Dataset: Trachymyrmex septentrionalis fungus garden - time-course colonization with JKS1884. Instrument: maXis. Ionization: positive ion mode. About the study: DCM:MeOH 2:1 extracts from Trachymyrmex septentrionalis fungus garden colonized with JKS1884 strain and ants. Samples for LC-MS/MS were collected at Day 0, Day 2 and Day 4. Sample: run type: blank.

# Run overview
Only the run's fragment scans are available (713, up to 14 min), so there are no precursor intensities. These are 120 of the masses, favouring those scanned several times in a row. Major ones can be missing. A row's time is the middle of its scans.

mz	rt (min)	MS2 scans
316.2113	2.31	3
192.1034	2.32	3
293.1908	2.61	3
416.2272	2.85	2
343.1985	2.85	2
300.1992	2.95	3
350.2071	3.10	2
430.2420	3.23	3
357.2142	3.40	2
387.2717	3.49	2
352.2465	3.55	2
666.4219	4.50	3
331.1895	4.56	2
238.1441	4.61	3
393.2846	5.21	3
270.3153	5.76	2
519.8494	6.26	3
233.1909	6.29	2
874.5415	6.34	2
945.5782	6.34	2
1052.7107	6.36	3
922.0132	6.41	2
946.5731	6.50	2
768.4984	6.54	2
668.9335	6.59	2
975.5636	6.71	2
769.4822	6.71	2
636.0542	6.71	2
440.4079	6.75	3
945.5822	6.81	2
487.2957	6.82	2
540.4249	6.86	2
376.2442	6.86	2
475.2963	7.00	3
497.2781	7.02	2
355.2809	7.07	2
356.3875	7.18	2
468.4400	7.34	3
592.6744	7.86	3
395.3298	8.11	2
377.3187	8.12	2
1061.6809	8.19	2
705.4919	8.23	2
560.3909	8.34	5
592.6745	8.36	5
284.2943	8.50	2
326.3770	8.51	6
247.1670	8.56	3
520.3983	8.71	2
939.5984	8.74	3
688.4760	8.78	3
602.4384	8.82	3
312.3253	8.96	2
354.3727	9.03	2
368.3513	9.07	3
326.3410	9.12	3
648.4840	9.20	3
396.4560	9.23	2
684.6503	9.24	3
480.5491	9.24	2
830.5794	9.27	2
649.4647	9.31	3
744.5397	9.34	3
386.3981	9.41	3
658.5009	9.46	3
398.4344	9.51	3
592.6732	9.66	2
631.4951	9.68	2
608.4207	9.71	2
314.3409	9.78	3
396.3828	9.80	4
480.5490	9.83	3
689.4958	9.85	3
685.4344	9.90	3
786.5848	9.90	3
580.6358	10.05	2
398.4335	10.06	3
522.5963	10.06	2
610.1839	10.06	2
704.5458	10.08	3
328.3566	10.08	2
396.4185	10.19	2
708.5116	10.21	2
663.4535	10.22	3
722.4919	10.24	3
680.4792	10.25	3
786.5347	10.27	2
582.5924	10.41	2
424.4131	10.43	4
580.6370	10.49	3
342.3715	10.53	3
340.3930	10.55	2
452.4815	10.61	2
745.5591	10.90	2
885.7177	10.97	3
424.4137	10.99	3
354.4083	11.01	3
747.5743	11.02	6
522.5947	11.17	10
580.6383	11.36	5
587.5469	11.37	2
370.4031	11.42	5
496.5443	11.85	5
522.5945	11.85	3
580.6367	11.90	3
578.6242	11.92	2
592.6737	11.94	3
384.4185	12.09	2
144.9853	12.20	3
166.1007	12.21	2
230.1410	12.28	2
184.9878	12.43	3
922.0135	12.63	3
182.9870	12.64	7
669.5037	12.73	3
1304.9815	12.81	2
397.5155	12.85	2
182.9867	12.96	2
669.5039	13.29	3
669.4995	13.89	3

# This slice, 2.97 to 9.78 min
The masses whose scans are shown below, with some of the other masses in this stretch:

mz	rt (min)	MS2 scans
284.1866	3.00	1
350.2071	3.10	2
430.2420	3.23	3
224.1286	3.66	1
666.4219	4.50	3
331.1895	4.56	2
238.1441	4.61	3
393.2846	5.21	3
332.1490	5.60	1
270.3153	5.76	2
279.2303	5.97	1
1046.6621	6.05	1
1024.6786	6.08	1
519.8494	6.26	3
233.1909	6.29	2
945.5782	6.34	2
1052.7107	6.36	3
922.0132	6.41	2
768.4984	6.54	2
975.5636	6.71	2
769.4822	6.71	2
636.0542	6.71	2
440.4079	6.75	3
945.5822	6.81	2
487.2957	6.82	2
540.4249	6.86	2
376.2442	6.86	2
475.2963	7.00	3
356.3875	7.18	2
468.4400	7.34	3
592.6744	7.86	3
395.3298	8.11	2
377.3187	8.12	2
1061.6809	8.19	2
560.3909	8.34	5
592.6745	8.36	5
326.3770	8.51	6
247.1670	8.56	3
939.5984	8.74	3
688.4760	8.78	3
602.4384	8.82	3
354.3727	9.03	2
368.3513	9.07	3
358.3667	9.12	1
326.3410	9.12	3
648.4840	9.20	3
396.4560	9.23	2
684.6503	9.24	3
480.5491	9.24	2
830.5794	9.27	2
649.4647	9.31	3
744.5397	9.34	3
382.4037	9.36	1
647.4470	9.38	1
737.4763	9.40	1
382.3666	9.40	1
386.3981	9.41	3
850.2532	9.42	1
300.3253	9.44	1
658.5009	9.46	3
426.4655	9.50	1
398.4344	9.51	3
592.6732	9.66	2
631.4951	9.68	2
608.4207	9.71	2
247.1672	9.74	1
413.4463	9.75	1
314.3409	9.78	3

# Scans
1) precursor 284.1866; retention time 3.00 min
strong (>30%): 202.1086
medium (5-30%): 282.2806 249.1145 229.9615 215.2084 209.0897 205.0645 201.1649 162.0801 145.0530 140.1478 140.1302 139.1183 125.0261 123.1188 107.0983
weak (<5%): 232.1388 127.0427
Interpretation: Tentative composition C15H26NO4+. This scan alone may not settle the call.
Peaks: m/z 202.1086 C9H16NO4+ | m/z 145.0530 C9H7NO+•

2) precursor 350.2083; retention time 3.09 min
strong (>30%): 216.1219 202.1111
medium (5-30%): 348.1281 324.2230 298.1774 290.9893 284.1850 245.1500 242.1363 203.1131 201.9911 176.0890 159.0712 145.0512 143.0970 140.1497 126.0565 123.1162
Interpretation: Tentative composition C19H24N7+.

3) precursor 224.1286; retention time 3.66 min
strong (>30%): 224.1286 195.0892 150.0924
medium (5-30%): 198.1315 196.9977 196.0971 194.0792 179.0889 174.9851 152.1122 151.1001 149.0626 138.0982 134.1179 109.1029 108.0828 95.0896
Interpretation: Tentative composition C12H18NO3+. This spectrum alone may not be enough to confirm it.
Peaks: m/z 224.1286 precursor | m/z 196.0971 C10H14NO3+ | m/z 195.0892 C10H13NO3+• | m/z 151.1001 C9H13NO+• | m/z 150.0924 C9H12NO+

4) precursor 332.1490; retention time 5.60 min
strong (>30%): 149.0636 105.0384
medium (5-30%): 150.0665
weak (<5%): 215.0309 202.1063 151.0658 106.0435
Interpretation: Tentative composition C18H22NO5+. This ion alone may not settle the call. Much of the strong signal is not assigned to this ion.

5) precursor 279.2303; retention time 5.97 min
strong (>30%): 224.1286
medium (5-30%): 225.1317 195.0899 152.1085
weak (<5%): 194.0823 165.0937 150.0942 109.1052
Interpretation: Tentative composition C18H31O2+. Much of the strong signal is not assigned to this ion.

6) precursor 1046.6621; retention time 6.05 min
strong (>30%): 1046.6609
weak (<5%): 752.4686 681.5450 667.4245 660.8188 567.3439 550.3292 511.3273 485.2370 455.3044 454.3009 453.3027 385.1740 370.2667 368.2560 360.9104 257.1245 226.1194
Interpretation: [M+Na]+ of C49H89N11O12; a weak lead is Hypocrin NPDG D, CCCCCCCC(=O)NC(C)(C)C(=O)NCC(=O)NC(C(=O)NC(C)(C)C(=O)NCC(=O)NCC(=O)NC(C(=O)NC(C)(C)C(=O)NCC(=O)NC(C(=O)NC(CO)CC(C)C)C(C)C)C(C)C)C(C)C or something close to it. This ion alone may not settle the call.
Peaks: m/z 1046.6609 precursor | m/z 226.1194 C10H16N3O3+

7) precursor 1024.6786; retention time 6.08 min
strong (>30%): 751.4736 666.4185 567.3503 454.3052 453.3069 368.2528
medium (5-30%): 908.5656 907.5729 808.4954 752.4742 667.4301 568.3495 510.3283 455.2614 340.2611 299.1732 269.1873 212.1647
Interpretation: Elutes with scan 6, and together they fit one molecule, C49H89N11O12, as [M+Na]+ there and [M+H]+ here. Likely Hypocrin NPDG D, CCCCCCCC(=O)NC(C)(C)C(=O)NCC(=O)NC(C(=O)NC(C)(C)C(=O)NCC(=O)NCC(=O)NC(C(=O)NC(C)(C)C(=O)NCC(=O)NC(C(=O)NC(CO)CC(C)C)C(C)C)C(C)C)C(C)C or a close isomer (C49H89N11O12, [M+H]+).
Peaks: m/z 908.5656 C42H74N11O11+ | m/z 340.2611 C18H34N3O3+ | m/z 269.1873 C14H25N2O3+ | m/z 212.1647 C12H22NO2+

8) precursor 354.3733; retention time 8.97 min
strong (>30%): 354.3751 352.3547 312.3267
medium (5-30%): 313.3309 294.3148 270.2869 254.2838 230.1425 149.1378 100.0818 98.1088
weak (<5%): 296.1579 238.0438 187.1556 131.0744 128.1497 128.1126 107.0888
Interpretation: Tentative composition C23H48NO+. This scan alone may not settle the call.

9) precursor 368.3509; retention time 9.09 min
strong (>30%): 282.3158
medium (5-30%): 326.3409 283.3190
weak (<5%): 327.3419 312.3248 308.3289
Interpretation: The ion is C23H46NO2+. This scan alone may not settle the call.
Peaks: m/z 282.3158 C19H40N+

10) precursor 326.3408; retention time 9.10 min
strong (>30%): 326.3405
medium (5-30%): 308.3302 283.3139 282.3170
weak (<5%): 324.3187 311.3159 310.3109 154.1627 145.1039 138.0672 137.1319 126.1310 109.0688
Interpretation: Formula candidates: C21H44NO+, score 0.58. Top candidate: [M+H]+ of C21H43NO. Assuming C21H44NO+: assigned ions: 310.3109 C20H40NO+, 282.3170 C19H40N+. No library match.

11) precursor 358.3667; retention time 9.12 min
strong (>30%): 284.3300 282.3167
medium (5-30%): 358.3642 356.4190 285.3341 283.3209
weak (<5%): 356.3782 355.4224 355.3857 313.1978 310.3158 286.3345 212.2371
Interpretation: The ion is C22H48NO2+. This scan alone may not settle the call.

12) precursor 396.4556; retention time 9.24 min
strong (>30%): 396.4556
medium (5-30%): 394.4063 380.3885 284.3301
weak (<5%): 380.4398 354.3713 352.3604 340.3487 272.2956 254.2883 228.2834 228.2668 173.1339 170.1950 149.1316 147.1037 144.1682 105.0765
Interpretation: Tentative composition C27H58N+. This scan alone may not settle the call.

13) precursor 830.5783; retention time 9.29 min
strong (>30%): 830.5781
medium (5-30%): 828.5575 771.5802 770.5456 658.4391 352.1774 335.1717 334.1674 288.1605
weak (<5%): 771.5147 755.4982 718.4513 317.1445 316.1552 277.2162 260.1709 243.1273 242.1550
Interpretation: Neutral losses: C3H9N to 771.5147. No confident formula. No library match.

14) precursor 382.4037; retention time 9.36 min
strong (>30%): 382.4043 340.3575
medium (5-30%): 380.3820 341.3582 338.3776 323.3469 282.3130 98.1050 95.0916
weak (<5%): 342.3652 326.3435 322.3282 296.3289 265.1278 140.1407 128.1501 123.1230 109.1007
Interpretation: Tentative composition C25H52NO+. This scan alone may not settle the call.
Candidates for C25H51NO [M+H]+, with the chance of each: N-propan-2-yldocosanamide, CCCCCCCCCCCCCCCCCCCCCC(=O)NC(C)C, p=0.08 | N-propyldocosanamide, CCCCCCCCCCCCCCCCCCCCCC(=O)NCCC, p=0.03 | other, p=0.89
Peaks: m/z 382.4043 precursor | m/z 340.3575 C22H46NO+ | m/z 338.3776 C23H48N+ | m/z 326.3435 C21H44NO+

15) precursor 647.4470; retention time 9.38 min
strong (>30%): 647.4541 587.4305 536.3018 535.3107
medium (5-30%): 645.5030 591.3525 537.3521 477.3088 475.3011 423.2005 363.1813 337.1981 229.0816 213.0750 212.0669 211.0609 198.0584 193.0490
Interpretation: Tentative composition C36H64NaO8+. This scan alone may not settle the call.

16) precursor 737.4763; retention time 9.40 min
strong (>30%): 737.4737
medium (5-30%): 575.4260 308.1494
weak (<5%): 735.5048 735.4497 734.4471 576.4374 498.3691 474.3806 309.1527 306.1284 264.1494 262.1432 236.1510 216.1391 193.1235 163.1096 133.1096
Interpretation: Neutral losses: C6H10O5 to 575.4260. No confident formula. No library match.

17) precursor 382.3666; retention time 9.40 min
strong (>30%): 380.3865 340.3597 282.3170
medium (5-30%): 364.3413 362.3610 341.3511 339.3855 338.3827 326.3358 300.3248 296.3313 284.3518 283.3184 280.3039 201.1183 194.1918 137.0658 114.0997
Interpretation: Tentative composition C24H48NO2+.

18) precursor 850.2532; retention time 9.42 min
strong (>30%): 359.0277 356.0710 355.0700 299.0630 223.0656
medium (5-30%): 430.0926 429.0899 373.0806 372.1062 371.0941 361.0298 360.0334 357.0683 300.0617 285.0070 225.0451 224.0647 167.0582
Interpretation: Likely siloxane background ion.

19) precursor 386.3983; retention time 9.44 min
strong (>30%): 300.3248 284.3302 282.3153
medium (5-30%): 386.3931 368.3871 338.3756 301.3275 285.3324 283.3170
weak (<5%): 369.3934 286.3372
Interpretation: Tentative composition C24H52NO2+. This ion alone may not settle the call.

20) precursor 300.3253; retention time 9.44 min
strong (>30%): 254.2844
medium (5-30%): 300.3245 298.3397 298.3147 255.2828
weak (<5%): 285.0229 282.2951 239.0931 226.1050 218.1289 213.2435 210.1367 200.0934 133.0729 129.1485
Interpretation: Likely formula C19H41NO ([M+H]+, ion C19H42NO+).
Peaks: m/z 300.3245 precursor | m/z 254.2844 C17H36N+

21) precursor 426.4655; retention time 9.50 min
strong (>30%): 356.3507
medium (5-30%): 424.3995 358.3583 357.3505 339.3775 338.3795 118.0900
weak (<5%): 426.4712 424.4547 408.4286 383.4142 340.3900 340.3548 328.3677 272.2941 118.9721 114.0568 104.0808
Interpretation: Tentative composition C28H60NO+. This scan alone may not settle the call. Much of the strong signal is not assigned to this ion.

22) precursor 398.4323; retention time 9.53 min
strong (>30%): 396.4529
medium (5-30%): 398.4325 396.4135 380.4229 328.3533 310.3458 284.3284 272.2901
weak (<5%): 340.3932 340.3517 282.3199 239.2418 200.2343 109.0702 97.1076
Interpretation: Tentative composition C26H56NO+. This scan alone may not settle the call. Much of the strong signal is not assigned to this ion.

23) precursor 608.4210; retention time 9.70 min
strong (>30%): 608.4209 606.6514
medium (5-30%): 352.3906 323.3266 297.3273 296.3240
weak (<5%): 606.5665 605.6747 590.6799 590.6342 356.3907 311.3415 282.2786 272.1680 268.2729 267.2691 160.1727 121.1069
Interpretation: Tentative composition C36H60NNaO3P+. This ion alone may not settle the call.

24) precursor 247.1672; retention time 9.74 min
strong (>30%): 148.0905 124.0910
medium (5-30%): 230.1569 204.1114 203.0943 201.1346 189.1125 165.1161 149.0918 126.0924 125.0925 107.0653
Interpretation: The ion is C12H19N6+. This scan alone may not settle the call. Much of the strong signal is not assigned to this ion.

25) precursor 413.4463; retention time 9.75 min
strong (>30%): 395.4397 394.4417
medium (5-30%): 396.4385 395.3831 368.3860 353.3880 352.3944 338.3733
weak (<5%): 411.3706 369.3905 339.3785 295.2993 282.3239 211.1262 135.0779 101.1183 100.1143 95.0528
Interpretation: Tentative composition C26H57N2O+. This ion alone may not settle the call. Much of the strong signal is not assigned to this ion.

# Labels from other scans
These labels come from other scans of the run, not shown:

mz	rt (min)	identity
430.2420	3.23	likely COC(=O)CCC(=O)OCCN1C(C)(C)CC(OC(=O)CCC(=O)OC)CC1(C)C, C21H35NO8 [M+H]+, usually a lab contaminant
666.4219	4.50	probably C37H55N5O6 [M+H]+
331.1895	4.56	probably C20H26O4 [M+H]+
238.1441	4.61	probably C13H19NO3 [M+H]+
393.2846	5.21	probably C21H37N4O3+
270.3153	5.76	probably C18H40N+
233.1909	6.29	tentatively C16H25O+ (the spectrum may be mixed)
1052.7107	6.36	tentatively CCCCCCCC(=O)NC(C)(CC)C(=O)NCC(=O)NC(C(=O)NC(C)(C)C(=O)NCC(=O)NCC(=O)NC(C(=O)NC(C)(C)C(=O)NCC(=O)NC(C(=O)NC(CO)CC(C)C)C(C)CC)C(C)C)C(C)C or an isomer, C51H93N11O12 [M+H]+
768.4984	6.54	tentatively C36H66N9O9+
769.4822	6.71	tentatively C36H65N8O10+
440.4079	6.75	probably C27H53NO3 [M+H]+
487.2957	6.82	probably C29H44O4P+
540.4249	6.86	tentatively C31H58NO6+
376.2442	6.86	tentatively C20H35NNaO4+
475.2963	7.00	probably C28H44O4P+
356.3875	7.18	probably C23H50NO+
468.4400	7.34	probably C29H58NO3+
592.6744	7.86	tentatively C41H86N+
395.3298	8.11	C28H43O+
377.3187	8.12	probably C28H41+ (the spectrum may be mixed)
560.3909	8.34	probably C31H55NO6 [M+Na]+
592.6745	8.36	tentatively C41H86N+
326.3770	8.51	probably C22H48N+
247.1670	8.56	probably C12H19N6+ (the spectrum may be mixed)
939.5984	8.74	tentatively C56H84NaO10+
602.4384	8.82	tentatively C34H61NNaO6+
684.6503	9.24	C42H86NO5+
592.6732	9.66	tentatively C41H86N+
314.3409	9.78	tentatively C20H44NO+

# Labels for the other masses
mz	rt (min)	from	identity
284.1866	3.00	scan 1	tentatively C15H26NO4+
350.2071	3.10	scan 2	tentatively C19H24N7+
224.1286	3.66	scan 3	tentatively C12H18NO3+
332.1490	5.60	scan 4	tentatively C18H22NO5+ (the spectrum may be mixed)
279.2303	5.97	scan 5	tentatively C18H31O2+ (the spectrum may be mixed)
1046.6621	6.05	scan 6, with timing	probably [M+Na]+ of the molecule that gives 1024.6786 (likely Hypocrin NPDG D or an isomer)
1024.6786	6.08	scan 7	likely Hypocrin NPDG D or an isomer, C49H89N11O12 [M+H]+
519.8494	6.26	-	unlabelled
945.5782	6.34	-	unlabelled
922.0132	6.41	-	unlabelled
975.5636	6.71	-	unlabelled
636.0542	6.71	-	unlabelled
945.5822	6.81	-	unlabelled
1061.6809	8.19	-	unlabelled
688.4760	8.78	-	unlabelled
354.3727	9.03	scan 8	tentatively C23H48NO+
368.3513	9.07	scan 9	probably C23H46NO2+
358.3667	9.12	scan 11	probably C22H48NO2+
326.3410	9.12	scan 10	unlabelled
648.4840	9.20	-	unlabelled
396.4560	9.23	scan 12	tentatively C27H58N+
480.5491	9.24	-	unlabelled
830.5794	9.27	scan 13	unlabelled
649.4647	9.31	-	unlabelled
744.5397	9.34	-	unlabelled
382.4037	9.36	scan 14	tentatively C25H52NO+
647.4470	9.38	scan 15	tentatively C36H64NaO8+
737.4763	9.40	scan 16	unlabelled
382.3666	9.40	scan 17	tentatively C24H48NO2+
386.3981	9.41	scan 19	tentatively C24H52NO2+
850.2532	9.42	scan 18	probably a siloxane background ion
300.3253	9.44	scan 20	probably C19H41NO [M+H]+
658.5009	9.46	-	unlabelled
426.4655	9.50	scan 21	tentatively C28H60NO+ (the spectrum may be mixed)
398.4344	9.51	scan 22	tentatively C26H56NO+ (the spectrum may be mixed)
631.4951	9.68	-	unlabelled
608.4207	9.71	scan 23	tentatively C36H60NNaO3P+
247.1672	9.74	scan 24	probably C12H19N6+ (the spectrum may be mixed)
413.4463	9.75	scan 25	tentatively C26H57N2O+ (the spectrum may be mixed)

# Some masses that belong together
- At 6.08 min, 2 masses probably come from one molecule, likely Hypocrin NPDG D or an isomer (C49H89N11O12): 1024.6786 [M+H]+ and 1046.6621 [M+Na]+.